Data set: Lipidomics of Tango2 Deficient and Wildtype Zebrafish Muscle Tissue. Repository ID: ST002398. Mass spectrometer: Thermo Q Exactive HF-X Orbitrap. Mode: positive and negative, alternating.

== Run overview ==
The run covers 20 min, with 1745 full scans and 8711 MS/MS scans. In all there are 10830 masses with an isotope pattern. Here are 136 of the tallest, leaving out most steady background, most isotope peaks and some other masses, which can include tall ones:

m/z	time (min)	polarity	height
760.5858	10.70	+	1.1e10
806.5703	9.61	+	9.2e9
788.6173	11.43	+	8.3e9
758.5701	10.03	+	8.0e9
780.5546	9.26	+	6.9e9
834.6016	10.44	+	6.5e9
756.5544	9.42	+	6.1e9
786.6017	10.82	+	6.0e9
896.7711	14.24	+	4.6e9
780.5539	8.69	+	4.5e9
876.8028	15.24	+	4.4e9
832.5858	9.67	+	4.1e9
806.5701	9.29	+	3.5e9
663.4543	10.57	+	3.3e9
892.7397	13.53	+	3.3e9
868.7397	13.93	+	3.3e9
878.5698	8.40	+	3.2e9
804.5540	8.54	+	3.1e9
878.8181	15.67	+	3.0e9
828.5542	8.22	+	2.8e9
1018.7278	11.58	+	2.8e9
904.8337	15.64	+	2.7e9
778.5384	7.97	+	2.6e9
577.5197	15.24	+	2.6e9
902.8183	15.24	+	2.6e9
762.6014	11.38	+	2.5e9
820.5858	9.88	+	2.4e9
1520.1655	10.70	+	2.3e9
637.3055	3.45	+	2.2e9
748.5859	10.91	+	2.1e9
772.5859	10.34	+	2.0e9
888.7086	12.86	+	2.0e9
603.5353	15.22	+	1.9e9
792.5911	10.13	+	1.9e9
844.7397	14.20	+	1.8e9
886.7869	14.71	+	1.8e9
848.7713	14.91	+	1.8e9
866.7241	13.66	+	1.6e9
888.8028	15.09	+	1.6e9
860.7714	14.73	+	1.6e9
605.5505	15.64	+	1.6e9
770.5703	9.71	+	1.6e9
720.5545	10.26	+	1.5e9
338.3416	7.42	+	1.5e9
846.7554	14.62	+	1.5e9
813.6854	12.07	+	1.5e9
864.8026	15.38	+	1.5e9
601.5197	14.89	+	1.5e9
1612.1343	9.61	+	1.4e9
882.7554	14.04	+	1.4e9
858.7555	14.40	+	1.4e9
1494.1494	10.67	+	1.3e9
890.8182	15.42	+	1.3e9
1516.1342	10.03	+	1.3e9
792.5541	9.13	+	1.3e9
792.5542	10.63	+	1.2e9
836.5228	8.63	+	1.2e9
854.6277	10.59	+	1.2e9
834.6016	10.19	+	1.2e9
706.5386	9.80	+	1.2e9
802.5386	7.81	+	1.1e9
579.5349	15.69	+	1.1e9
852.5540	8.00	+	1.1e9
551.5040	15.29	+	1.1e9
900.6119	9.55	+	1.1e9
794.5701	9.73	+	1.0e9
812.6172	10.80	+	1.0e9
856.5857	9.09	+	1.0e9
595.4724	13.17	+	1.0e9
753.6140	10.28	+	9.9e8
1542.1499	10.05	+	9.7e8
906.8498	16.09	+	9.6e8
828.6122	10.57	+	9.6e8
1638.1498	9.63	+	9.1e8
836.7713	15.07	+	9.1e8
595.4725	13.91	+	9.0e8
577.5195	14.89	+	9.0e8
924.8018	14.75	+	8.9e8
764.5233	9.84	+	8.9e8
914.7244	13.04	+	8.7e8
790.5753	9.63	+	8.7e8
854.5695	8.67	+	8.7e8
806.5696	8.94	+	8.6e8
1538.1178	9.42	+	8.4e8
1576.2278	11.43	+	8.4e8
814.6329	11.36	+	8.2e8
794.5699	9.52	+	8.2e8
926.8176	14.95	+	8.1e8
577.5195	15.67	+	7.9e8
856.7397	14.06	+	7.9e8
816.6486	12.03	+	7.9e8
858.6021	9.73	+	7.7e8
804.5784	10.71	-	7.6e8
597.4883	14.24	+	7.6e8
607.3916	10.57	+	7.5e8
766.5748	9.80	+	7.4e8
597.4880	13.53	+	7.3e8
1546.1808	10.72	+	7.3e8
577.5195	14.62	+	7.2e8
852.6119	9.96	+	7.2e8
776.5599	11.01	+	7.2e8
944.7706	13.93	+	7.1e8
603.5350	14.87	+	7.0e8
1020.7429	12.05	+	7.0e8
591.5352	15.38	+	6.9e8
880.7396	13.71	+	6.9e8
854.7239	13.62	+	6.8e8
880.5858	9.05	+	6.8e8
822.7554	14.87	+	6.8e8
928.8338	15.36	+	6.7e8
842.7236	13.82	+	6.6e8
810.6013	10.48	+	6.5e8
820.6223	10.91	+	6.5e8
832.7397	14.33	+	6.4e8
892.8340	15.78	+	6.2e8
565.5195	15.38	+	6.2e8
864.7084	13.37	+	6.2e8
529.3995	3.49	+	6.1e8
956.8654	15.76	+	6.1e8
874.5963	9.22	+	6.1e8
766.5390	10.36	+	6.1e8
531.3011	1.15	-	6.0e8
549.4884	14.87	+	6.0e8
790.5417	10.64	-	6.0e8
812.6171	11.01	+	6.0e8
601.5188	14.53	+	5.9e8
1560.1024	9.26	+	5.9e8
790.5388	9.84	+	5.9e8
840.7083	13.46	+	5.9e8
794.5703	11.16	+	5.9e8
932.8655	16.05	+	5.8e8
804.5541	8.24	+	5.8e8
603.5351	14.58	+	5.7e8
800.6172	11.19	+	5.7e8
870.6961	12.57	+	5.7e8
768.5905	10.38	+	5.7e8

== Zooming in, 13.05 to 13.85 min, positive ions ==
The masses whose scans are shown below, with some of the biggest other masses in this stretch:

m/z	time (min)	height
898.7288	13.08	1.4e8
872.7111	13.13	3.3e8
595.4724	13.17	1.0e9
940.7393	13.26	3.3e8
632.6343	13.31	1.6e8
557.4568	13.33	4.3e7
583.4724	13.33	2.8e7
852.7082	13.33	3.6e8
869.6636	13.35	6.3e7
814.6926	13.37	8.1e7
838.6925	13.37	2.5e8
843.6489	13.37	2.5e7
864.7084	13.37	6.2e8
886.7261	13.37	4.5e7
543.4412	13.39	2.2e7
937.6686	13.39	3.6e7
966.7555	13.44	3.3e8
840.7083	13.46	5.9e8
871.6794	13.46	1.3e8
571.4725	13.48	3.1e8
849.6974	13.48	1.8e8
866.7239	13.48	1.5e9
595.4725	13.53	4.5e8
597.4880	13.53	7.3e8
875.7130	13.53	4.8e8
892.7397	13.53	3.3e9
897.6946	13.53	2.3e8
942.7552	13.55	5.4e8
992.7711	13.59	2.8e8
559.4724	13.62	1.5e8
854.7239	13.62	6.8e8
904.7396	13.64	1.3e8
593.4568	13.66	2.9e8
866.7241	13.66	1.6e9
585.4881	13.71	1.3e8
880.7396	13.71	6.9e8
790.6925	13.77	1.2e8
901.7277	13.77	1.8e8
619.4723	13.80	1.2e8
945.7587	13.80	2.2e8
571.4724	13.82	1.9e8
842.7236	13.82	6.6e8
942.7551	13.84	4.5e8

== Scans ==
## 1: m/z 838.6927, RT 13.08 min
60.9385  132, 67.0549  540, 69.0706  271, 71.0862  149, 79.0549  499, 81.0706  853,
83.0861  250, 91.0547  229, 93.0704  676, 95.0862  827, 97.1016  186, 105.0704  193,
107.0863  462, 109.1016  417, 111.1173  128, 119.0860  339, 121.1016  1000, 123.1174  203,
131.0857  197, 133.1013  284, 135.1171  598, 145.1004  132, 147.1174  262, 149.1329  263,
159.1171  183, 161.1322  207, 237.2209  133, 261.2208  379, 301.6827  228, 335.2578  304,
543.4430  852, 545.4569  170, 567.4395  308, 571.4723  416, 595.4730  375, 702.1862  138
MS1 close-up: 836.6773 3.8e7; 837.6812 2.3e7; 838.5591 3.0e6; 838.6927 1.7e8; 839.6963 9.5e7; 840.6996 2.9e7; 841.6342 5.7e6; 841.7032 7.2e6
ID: triacylglycerol; TG 50:7; C53H88O6; [M+NH4]+.
Peak formulas, by exact mass:
- 595.4730 = C39H63O4+
- 545.4569 = C35H61O4+
- 543.4430 = C35H59O4+
- 159.1171 = C12H15+
- 149.1329 = C11H17+
- 147.1174 = C11H15+
- 135.1171 = C10H15+
- 133.1013 = C10H13+
- 131.0857 = C10H11+
- 123.1174 = C9H15+
- 121.1016 = C9H13+
- 119.0860 = C9H11+
- 111.1173 = C8H15+
- 109.1016 = C8H13+
- 107.0863 = C8H11+
- 105.0704 = C8H9+
- 97.1016 = C7H13+
- 95.0862 = C7H11+
- 93.0704 = C7H9+
- 91.0547 = C7H7+
- 83.0861 = C6H11+
- 81.0706 = C6H9+
- 79.0549 = C6H7+
- 71.0862 = C5H11+
- 69.0706 = C5H9+
- 67.0549 = C5H7+

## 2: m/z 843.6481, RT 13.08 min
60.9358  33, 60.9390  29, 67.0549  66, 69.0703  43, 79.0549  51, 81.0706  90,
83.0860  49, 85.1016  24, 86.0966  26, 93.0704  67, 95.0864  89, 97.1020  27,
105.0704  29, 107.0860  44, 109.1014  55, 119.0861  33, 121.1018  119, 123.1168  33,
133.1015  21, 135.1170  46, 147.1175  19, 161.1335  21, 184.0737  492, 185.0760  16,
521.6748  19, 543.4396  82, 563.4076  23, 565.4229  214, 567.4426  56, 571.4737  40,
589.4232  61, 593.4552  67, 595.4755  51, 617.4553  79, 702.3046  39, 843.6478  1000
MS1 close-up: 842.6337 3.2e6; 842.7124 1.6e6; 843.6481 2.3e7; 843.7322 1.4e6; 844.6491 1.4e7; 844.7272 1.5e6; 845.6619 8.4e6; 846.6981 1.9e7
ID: Elutes with scan 1, and the two masses fit one molecule, C53H88O6, as [M+NH4]+ there and [M+Na]+ here. From this scan alone: By mass alone: 135.1170 C10H15+, 121.1018 C9H13+, 119.0861 C9H11+, 109.1014 C8H13+, 107.0860 C8H11+, 105.0704 C8H9+, 97.1020 C7H13+, 95.0864 C7H11+, 93.0704 C7H9+, 86.0966 C5H12N+, 83.0860 C6H11+, 81.0706 C6H9+, 79.0549 C6H7+, 69.0703 C5H9+, 67.0549 C5H7+. No formula scored well. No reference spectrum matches.

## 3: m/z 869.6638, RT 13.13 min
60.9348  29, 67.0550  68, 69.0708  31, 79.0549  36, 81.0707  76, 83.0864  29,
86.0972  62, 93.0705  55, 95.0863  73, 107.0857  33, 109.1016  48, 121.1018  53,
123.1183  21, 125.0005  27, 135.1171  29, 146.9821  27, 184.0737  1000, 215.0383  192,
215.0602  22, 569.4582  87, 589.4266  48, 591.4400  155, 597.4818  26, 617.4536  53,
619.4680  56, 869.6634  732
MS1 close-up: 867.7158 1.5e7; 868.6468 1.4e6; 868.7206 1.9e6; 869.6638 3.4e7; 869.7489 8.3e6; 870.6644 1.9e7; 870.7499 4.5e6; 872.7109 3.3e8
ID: By mass alone: 121.1018 C9H13+, 95.0863 C7H11+, 93.0705 C7H9+, 86.0972 C5H12N+, 81.0707 C6H9+, 67.0550 C5H7+. No formula scored well. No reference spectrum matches.

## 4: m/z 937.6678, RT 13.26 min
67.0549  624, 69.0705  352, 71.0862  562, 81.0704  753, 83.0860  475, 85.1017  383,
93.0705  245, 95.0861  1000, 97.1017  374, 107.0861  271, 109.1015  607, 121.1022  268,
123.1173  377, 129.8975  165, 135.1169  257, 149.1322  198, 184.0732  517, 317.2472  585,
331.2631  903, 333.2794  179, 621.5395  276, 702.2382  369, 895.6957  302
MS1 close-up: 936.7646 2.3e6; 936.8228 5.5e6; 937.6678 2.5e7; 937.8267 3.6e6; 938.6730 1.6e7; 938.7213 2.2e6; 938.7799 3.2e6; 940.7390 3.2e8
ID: By mass alone: 135.1169 C10H15+, 123.1173 C9H15+, 121.1022 C9H13+, 109.1015 C8H13+, 107.0861 C8H11+, 97.1017 C7H13+, 95.0861 C7H11+, 93.0705 C7H9+, 85.1017 C6H13+, 83.0860 C6H11+, 81.0704 C6H9+, 71.0862 C5H11+, 69.0705 C5H9+, 67.0549 C5H7+. No formula scored well. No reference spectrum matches.

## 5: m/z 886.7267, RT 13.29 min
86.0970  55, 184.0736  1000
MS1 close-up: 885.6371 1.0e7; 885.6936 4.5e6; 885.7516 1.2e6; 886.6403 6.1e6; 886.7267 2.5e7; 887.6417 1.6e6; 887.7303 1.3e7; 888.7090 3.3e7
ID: [M+H]+ of PC 43:1, C51H100NO8P. (p = 0.93).
Peak formulas, by exact mass:
- 184.0736 = C5H15NO4P+
- 86.0970 = C5H12N+

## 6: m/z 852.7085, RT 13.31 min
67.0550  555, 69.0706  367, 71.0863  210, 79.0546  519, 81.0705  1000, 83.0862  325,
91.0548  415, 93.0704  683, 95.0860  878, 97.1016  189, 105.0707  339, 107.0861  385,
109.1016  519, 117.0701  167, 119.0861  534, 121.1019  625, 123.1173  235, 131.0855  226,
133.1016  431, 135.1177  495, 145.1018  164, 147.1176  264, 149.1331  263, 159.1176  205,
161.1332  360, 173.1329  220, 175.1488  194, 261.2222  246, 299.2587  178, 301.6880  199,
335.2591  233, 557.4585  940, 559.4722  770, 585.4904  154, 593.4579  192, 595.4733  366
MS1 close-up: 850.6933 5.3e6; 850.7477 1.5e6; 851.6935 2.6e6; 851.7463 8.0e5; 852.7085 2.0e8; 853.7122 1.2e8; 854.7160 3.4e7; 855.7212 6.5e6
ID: Lipid: TG 51:7 (C54H90O6, [M+NH4]+).
Peak formulas, by exact mass:
- 595.4733 = C39H63O4+
- 593.4579 = C39H61O4+
- 585.4904 = C38H65O4+
- 557.4585 = C36H61O4+
- 335.2591 = C21H35O3+
- 299.2587 = C18H35O3+
- 261.2222 = C18H29O+
- 175.1488 = C13H19+
- 173.1329 = C13H17+
- 161.1332 = C12H17+
- 159.1176 = C12H15+
- 149.1331 = C11H17+
- 147.1176 = C11H15+
- 145.1018 = C11H13+
- 135.1177 = C10H15+
- 133.1016 = C10H13+
- 131.0855 = C10H11+
- 123.1173 = C9H15+
- 121.1019 = C9H13+
- 119.0861 = C9H11+
- 117.0701 = C9H9+
- 109.1016 = C8H13+
- 107.0861 = C8H11+
- 105.0707 = C8H9+
- 97.1016 = C7H13+
- 95.0860 = C7H11+
- 93.0704 = C7H9+
- 91.0548 = C7H7+
- 83.0862 = C6H11+
- 81.0705 = C6H9+
- 79.0546 = C6H7+
- 71.0863 = C5H11+
- 69.0706 = C5H9+
- 67.0550 = C5H7+

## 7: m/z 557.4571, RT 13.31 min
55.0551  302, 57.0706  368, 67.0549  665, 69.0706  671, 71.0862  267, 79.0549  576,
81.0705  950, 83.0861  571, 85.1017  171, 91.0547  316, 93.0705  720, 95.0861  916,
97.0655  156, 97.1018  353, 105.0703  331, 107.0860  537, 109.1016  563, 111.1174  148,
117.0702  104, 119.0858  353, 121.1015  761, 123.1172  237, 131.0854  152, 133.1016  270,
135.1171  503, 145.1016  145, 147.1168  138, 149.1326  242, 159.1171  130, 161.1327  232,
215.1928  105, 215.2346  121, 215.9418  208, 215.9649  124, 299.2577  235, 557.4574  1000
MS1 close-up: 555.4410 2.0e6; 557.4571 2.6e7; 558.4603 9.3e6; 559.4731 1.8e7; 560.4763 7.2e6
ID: Comes out with scan 6, which has this ion among its fragments, so it may be a piece broken off in the ion source. From this scan alone: Composition C36H61O4+; not identified further. (p = 1.00). Class: Fatty Acyls.
Peak formulas, by exact mass:
- 557.4574 = C36H61O4+ precursor
- 161.1327 = C12H17+
- 159.1171 = C12H15+
- 149.1326 = C11H17+
- 147.1168 = C11H15+
- 145.1016 = C11H13+
- 135.1171 = C10H15+
- 133.1016 = C10H13+
- 131.0854 = C10H11+
- 123.1172 = C9H15+
- 121.1015 = C9H13+
- 119.0858 = C9H11+
- 117.0702 = C9H9+
- 111.1174 = C8H15+
- 109.1016 = C8H13+
- 107.0860 = C8H11+
- 105.0703 = C8H9+
- 97.1018 = C7H13+
- 97.0655 = C6H9O+
- 95.0861 = C7H11+
- 93.0705 = C7H9+
- 91.0547 = C7H7+
- 85.1017 = C6H13+
- 83.0861 = C6H11+
- 81.0705 = C6H9+
- 79.0549 = C6H7+
- 71.0862 = C5H11+
- 69.0706 = C5H9+
- 67.0549 = C5H7+
- 57.0706 = C4H9+
- 55.0551 = C4H7+

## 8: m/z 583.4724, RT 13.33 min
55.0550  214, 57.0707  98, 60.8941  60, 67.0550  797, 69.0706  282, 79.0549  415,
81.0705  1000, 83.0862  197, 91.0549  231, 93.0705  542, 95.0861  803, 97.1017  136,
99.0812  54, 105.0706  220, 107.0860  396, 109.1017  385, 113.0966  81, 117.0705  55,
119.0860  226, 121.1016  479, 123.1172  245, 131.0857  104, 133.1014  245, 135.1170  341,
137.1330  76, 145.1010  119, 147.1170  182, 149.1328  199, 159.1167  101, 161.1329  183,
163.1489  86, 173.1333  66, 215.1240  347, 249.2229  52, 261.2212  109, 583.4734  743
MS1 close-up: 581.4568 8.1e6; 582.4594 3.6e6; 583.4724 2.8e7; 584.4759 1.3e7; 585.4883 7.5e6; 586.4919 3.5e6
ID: Composition C38H63O4+; not identified further. (p = 0.99). Class: Glycerolipids.
Peak formulas, by exact mass:
- 583.4734 = C38H63O4+ precursor
- 249.2229 = C17H29O+
- 173.1333 = C13H17+
- 163.1489 = C12H19+
- 161.1329 = C12H17+
- 159.1167 = C12H15+
- 149.1328 = C11H17+
- 147.1170 = C11H15+
- 145.1010 = C11H13+
- 137.1330 = C10H17+
- 135.1170 = C10H15+
- 133.1014 = C10H13+
- 131.0857 = C10H11+
- 123.1172 = C9H15+
- 121.1016 = C9H13+
- 119.0860 = C9H11+
- 117.0705 = C9H9+
- 113.0966 = C7H13O+
- 109.1017 = C8H13+
- 107.0860 = C8H11+
- 105.0706 = C8H9+
- 99.0812 = C6H11O+
- 97.1017 = C7H13+
- 95.0861 = C7H11+
- 93.0705 = C7H9+
- 91.0549 = C7H7+
- 83.0862 = C6H11+
- 81.0705 = C6H9+
- 79.0549 = C6H7+
- 69.0706 = C5H9+
- 67.0550 = C5H7+
- 57.0707 = C4H9+
- 55.0550 = C4H7+

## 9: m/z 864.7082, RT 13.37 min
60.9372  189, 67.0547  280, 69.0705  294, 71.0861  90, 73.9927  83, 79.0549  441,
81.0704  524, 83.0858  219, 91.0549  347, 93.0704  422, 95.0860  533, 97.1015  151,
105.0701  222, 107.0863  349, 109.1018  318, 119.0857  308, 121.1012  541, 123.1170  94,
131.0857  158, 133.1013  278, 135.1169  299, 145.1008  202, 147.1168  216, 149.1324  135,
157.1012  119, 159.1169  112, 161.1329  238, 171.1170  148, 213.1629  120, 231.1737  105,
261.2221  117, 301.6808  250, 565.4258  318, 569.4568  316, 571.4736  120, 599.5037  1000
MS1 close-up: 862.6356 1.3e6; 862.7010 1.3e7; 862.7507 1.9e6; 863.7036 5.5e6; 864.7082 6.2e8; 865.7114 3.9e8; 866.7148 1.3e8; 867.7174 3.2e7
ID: Lipid: TG 52:8 (C55H90O6, [M+NH4]+).
Peak formulas, by exact mass:
- 571.4736 = C37H63O4+
- 565.4258 = C37H57O4+
- 261.2221 = C18H29O+
- 171.1170 = C13H15+
- 161.1329 = C12H17+
- 159.1169 = C12H15+
- 157.1012 = C12H13+
- 149.1324 = C11H17+
- 147.1168 = C11H15+
- 135.1169 = C10H15+
- 133.1013 = C10H13+
- 131.0857 = C10H11+
- 123.1170 = C9H15+
- 121.1012 = C9H13+
- 119.0857 = C9H11+
- 109.1018 = C8H13+
- 107.0863 = C8H11+
- 105.0701 = C8H9+
- 97.1015 = C7H13+
- 95.0860 = C7H11+
- 93.0704 = C7H9+
- 91.0549 = C7H7+
- 83.0858 = C6H11+
- 81.0704 = C6H9+
- 79.0549 = C6H7+
- 71.0861 = C5H11+
- 69.0705 = C5H9+
- 67.0547 = C5H7+

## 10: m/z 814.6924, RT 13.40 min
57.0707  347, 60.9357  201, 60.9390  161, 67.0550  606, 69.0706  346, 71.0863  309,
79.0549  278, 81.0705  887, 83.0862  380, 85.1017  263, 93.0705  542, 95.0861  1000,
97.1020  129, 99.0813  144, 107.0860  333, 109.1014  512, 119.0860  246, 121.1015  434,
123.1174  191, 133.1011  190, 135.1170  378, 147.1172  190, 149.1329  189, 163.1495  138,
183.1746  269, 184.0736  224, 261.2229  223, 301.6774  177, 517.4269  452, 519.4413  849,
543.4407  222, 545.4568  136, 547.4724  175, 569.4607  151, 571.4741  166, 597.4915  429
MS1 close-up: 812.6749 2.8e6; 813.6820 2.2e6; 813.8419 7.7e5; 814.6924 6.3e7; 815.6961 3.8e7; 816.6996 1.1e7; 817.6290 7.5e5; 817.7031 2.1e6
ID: [M+NH4]+ of TG 48:5, C51H88O6 (rule-based lipid annotation).
Peak formulas, by exact mass:
- 597.4915 = C39H65O4+
- 571.4741 = C37H63O4+
- 569.4607 = C37H61O4+
- 545.4568 = C35H61O4+
- 519.4413 = C33H59O4+
- 517.4269 = C33H57O4+
- 261.2229 = C18H29O+
- 183.1746 = C12H23O+
- 163.1495 = C12H19+
- 149.1329 = C11H17+
- 147.1172 = C11H15+
- 135.1170 = C10H15+
- 133.1011 = C10H13+
- 123.1174 = C9H15+
- 121.1015 = C9H13+
- 119.0860 = C9H11+
- 109.1014 = C8H13+
- 107.0860 = C8H11+
- 99.0813 = C6H11O+
- 97.1020 = C7H13+
- 95.0861 = C7H11+
- 93.0705 = C7H9+
- 85.1017 = C6H13+
- 83.0862 = C6H11+
- 81.0705 = C6H9+
- 79.0549 = C6H7+
- 71.0863 = C5H11+
- 69.0706 = C5H9+
- 67.0550 = C5H7+
- 57.0707 = C4H9+

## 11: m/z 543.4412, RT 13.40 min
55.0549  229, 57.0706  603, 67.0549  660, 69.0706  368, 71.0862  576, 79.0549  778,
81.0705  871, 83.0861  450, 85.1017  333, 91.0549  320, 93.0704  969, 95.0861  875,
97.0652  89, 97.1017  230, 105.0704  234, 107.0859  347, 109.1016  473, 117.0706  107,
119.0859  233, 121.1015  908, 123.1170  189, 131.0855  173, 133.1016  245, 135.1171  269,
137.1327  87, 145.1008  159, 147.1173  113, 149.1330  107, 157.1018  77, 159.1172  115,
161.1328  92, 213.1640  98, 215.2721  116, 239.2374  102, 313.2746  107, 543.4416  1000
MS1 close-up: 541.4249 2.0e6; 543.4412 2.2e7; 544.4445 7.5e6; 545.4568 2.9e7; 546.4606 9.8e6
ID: This mass peaks at the same time as that of scan 1, whose fragments include this mass, so it may be a piece formed before the scan. From this scan alone: Composition C35H59O4+; not identified further. (p = 0.99). Class: Glycerolipids.
Peak formulas, by exact mass:
- 543.4416 = C35H59O4+ precursor
- 313.2746 = C19H37O3+
- 239.2374 = C16H31O+
- 213.1640 = C16H21+
- 161.1328 = C12H17+
- 159.1172 = C12H15+
- 157.1018 = C12H13+
- 149.1330 = C11H17+
- 147.1173 = C11H15+
- 137.1327 = C10H17+
- 135.1171 = C10H15+
- 133.1016 = C10H13+
- 131.0855 = C10H11+
- 123.1170 = C9H15+
- 121.1015 = C9H13+
- 119.0859 = C9H11+
- 117.0706 = C9H9+
- 109.1016 = C8H13+
- 107.0859 = C8H11+
- 105.0704 = C8H9+
- 97.1017 = C7H13+
- 97.0652 = C6H9O+
- 95.0861 = C7H11+
- 93.0704 = C7H9+
- 91.0549 = C7H7+
- 85.1017 = C6H13+
- 83.0861 = C6H11+
- 81.0705 = C6H9+
- 79.0549 = C6H7+
- 71.0862 = C5H11+
- 69.0706 = C5H9+
- 67.0549 = C5H7+
- 57.0706 = C4H9+
- 55.0549 = C4H7+

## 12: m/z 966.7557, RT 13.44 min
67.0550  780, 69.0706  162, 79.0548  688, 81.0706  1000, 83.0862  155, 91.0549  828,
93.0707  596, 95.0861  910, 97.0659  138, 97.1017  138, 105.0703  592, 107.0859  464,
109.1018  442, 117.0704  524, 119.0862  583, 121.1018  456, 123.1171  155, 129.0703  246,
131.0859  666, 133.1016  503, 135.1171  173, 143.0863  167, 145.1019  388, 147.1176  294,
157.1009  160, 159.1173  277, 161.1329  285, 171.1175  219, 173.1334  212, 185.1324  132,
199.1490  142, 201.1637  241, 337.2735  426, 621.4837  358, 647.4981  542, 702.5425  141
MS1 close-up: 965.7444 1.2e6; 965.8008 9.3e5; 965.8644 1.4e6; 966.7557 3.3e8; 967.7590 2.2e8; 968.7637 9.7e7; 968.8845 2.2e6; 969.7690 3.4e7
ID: Likely formula C63H96O6 ([M+NH4]+, ion C63H100NO6+). (p = 0.99). Class: Glycerolipids.
Peak formulas, by exact mass:
- 201.1637 = C15H21+
- 199.1490 = C15H19+
- 185.1324 = C14H17+
- 173.1334 = C13H17+
- 171.1175 = C13H15+
- 161.1329 = C12H17+
- 159.1173 = C12H15+
- 157.1009 = C12H13+
- 147.1176 = C11H15+
- 145.1019 = C11H13+
- 143.0863 = C11H11+
- 135.1171 = C10H15+
- 133.1016 = C10H13+
- 131.0859 = C10H11+
- 129.0703 = C10H9+
- 123.1171 = C9H15+
- 121.1018 = C9H13+
- 119.0862 = C9H11+
- 117.0704 = C9H9+
- 109.1018 = C8H13+
- 107.0859 = C8H11+
- 105.0703 = C8H9+
- 97.1017 = C7H13+
- 97.0659 = C6H9O+
- 95.0861 = C7H11+
- 93.0707 = C7H9+
- 91.0549 = C7H7+
- 83.0862 = C6H11+
- 81.0706 = C6H9+
- 79.0548 = C6H7+
- 69.0706 = C5H9+
- 67.0550 = C5H7+

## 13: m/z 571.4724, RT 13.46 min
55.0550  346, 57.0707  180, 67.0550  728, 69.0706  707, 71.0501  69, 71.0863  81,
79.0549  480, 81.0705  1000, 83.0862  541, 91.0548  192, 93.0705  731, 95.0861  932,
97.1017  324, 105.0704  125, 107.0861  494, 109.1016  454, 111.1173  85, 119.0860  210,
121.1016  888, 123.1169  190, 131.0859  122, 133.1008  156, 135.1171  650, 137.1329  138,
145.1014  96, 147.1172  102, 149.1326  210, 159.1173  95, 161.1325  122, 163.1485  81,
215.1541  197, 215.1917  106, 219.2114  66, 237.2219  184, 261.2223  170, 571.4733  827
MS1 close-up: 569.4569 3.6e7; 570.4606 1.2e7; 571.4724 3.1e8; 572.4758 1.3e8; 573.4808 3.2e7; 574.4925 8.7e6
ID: Composition C37H63O4+; not identified further. (p = 0.97).
Peak formulas, by exact mass:
- 571.4733 = C37H63O4+ precursor
- 261.2223 = C18H29O+
- 237.2219 = C16H29O+
- 219.2114 = C16H27+
- 163.1485 = C12H19+
- 161.1325 = C12H17+
- 159.1173 = C12H15+
- 149.1326 = C11H17+
- 147.1172 = C11H15+
- 145.1014 = C11H13+
- 137.1329 = C10H17+
- 135.1171 = C10H15+
- 133.1008 = C10H13+
- 131.0859 = C10H11+
- 123.1169 = C9H15+
- 121.1016 = C9H13+
- 119.0860 = C9H11+
- 111.1173 = C8H15+
- 109.1016 = C8H13+
- 107.0861 = C8H11+
- 105.0704 = C8H9+
- 97.1017 = C7H13+
- 95.0861 = C7H11+
- 93.0705 = C7H9+
- 91.0548 = C7H7+
- 83.0862 = C6H11+
- 81.0705 = C6H9+
- 79.0549 = C6H7+
- 71.0863 = C5H11+
- 71.0501 = C4H7O+
- 69.0706 = C5H9+
- 67.0550 = C5H7+
- 57.0707 = C4H9+
- 55.0550 = C4H7+

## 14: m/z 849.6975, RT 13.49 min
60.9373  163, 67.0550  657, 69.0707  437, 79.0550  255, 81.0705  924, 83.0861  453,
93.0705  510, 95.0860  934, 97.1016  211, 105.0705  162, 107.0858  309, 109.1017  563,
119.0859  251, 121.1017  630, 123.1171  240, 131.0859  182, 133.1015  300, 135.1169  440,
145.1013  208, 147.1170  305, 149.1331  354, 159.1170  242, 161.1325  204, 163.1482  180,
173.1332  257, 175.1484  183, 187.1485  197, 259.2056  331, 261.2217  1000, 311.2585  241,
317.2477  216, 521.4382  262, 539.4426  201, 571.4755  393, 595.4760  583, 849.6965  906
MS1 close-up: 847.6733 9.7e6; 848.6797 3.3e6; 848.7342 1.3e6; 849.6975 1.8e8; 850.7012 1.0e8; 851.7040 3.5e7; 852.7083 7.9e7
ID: Likely formula C55H92O6 ([M+H]+, ion C55H93O6+). (p = 0.97). Class: Glycerolipids.
Peak formulas, by exact mass:
- 849.6965 = C55H93O6+ precursor
- 595.4760 = C39H63O4+
- 571.4755 = C37H63O4+
- 521.4382 = C36H57O2+
- 311.2585 = C19H35O3+
- 261.2217 = C18H29O+
- 187.1485 = C14H19+
- 175.1484 = C13H19+
- 173.1332 = C13H17+
- 163.1482 = C12H19+
- 161.1325 = C12H17+
- 159.1170 = C12H15+
- 149.1331 = C11H17+
- 147.1170 = C11H15+
- 145.1013 = C11H13+
- 135.1169 = C10H15+
- 133.1015 = C10H13+
- 131.0859 = C10H11+
- 123.1171 = C9H15+
- 121.1017 = C9H13+
- 119.0859 = C9H11+
- 109.1017 = C8H13+
- 107.0858 = C8H11+
- 105.0705 = C8H9+
- 97.1016 = C7H13+
- 95.0860 = C7H11+
- 93.0705 = C7H9+
- 83.0861 = C6H11+
- 81.0705 = C6H9+
- 79.0550 = C6H7+
- 69.0707 = C5H9+
- 67.0550 = C5H7+

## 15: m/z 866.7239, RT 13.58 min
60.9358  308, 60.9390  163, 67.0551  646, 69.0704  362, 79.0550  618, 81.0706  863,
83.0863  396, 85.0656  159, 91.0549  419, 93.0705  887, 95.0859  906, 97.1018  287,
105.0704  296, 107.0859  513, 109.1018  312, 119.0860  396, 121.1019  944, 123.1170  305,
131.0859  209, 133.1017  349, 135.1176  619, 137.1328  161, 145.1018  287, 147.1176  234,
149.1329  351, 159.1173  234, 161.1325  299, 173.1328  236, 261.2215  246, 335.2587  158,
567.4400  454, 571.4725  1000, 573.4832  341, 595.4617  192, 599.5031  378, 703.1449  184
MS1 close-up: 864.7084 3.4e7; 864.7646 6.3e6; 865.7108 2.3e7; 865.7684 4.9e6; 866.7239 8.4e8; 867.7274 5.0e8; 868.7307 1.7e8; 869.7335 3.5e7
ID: Comes out with scan 14, and the two masses fit one molecule, C55H92O6, as [M+H]+ there and [M+NH4]+ here. [M+NH4]+ of TG 52:7, C55H92O6 (rule-based lipid annotation).
Peak formulas, by exact mass:
- 595.4617 = C38H61NO4+•
- 335.2587 = C21H35O3+
- 261.2215 = C18H29O+
- 173.1328 = C13H17+
- 161.1325 = C12H17+
- 159.1173 = C12H15+
- 149.1329 = C11H17+
- 147.1176 = C11H15+
- 145.1018 = C11H13+
- 137.1328 = C10H17+
- 135.1176 = C10H15+
- 133.1017 = C10H13+
- 131.0859 = C10H11+
- 123.1170 = C9H15+
- 121.1019 = C9H13+
- 119.0860 = C9H11+
- 109.1018 = C8H13+
- 107.0859 = C8H11+
- 105.0704 = C8H9+
- 97.1018 = C7H13+
- 95.0859 = C7H11+
- 93.0705 = C7H9+
- 91.0549 = C7H7+
- 85.0656 = C5H9O+
- 83.0863 = C6H11+
- 81.0706 = C6H9+
- 79.0550 = C6H7+
- 69.0704 = C5H9+
- 67.0551 = C5H7+

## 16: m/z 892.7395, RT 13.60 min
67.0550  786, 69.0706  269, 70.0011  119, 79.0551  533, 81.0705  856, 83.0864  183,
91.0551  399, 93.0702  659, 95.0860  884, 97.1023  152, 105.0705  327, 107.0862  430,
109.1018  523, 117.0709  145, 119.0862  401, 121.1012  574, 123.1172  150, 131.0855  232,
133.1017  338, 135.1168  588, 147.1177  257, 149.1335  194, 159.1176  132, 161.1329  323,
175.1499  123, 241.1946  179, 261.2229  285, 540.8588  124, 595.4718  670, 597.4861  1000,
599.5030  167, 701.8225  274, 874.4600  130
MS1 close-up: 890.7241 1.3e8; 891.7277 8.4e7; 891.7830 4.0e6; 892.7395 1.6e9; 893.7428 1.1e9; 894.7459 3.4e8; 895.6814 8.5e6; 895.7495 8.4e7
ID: Lipid: TG 54:8 (C57H94O6, [M+NH4]+).
Peak formulas, by exact mass:
- 261.2229 = C18H29O+
- 161.1329 = C12H17+
- 159.1176 = C12H15+
- 149.1335 = C11H17+
- 147.1177 = C11H15+
- 135.1168 = C10H15+
- 133.1017 = C10H13+
- 131.0855 = C10H11+
- 123.1172 = C9H15+
- 121.1012 = C9H13+
- 119.0862 = C9H11+
- 117.0709 = C9H9+
- 109.1018 = C8H13+
- 107.0862 = C8H11+
- 105.0705 = C8H9+
- 97.1023 = C7H13+
- 95.0860 = C7H11+
- 93.0702 = C7H9+
- 91.0551 = C7H7+
- 83.0864 = C6H11+
- 81.0705 = C6H9+
- 79.0551 = C6H7+
- 69.0706 = C5H9+
- 67.0550 = C5H7+

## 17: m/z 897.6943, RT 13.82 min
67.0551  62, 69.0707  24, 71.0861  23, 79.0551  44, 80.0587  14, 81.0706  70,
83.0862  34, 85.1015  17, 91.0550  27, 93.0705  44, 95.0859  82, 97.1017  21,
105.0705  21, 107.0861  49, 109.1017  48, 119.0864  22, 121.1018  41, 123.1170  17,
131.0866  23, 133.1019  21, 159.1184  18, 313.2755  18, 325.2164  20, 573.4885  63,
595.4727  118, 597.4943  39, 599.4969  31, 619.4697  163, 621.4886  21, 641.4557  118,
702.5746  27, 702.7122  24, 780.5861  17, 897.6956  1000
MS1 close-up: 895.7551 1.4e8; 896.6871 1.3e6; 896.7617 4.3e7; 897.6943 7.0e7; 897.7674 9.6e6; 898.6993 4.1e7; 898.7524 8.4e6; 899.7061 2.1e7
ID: This mass peaks at the same time as that of scan 16, and the two masses fit one molecule, C57H94O6, as [M+NH4]+ there and [M+Na]+ here. So this ion is probably C57H94NaO6+.
Peak formulas, by exact mass:
- 897.6956 = C57H94NaO6+ precursor
- 641.4557 = C41H62NaO4+
- 313.2755 = C19H37O3+
- 159.1184 = C12H15+
- 133.1019 = C10H13+
- 131.0866 = C10H11+
- 123.1170 = C9H15+
- 121.1018 = C9H13+
- 119.0864 = C9H11+
- 109.1017 = C8H13+
- 107.0861 = C8H11+
- 105.0705 = C8H9+
- 97.1017 = C7H13+
- 95.0859 = C7H11+
- 93.0705 = C7H9+
- 91.0550 = C7H7+
- 85.1015 = C6H13+
- 83.0862 = C6H11+
- 81.0706 = C6H9+
- 79.0551 = C6H7+
- 71.0861 = C5H11+
- 69.0707 = C5H9+
- 67.0551 = C5H7+

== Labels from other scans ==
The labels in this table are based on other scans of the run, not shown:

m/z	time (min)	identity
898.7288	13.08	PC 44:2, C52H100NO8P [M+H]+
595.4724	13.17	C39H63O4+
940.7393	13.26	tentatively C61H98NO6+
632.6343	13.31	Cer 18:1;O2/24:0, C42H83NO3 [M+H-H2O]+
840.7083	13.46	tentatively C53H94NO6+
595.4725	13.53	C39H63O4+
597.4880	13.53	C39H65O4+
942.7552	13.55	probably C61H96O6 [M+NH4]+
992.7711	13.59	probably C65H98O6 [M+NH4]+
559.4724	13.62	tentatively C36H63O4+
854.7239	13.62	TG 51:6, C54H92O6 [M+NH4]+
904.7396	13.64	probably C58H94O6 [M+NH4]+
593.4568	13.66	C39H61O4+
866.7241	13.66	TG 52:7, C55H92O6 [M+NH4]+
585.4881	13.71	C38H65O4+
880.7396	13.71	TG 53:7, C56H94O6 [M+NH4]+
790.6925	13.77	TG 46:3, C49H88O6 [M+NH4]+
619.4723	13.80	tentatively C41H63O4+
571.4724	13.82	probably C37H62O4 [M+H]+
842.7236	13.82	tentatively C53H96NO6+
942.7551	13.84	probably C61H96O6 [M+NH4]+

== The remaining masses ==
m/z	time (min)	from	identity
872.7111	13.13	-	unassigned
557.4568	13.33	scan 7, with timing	C36H61O4+, probably an in-source fragment of the molecule that gives 852.7082 (TG 51:7)
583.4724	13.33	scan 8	C38H63O4+
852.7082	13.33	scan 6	TG 51:7, C54H90O6 [M+NH4]+
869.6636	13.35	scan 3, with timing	probably [M+Na]+ of the molecule that gives 864.7084 (TG 52:8)
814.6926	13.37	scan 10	TG 48:5, C51H88O6 [M+NH4]+
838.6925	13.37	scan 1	TG 50:7, C53H88O6 [M+NH4]+
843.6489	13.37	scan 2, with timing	probably [M+Na]+ of the molecule that gives 838.6925 (TG 50:7)
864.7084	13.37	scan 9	TG 52:8, C55H90O6 [M+NH4]+
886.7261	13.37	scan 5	PC 43:1, C51H100NO8P [M+H]+
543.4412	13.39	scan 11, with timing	C35H59O4+, probably an in-source fragment of the molecule that gives 838.6925 (TG 50:7)
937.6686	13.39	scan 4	unassigned
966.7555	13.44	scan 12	probably C63H96O6 [M+NH4]+
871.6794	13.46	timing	probably [M+Na]+ of the molecule that gives 866.7239 (TG 52:7)
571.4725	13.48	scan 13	C37H63O4+
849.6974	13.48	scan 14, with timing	probably [M+H]+ of the molecule that gives 866.7239 (TG 52:7)
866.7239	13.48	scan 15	TG 52:7, C55H92O6 [M+NH4]+
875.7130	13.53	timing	probably [M+H]+ of the molecule that gives 892.7397 (TG 54:8)
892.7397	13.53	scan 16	TG 54:8, C57H94O6 [M+NH4]+
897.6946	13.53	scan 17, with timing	probably [M+Na]+ of the molecule that gives 892.7397 (TG 54:8)
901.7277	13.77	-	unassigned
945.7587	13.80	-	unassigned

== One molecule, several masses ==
- At 13.33 min, 2 masses probably come from one molecule, TG 51:7 (C54H90O6): 852.7082 [M+NH4]+ and 557.4568 fragment.
- At 13.37 min, 2 masses probably come from one molecule, TG 52:8 (C55H90O6): 864.7084 [M+NH4]+ and 869.6636 [M+Na]+.
- At 13.37 min, 3 masses probably come from one molecule, TG 50:7 (C53H88O6): 838.6925 [M+NH4]+, 843.6489 [M+Na]+ and 543.4412 fragment.
- At 13.48 min, 3 masses probably come from one molecule, TG 52:7 (C55H92O6): 866.7239 [M+NH4]+, 849.6974 [M+H]+ and 871.6794 [M+Na]+.
- At 13.53 min, 3 masses probably come from one molecule, TG 54:8 (C57H94O6): 892.7397 [M+NH4]+, 875.7130 [M+H]+ and 897.6946 [M+Na]+.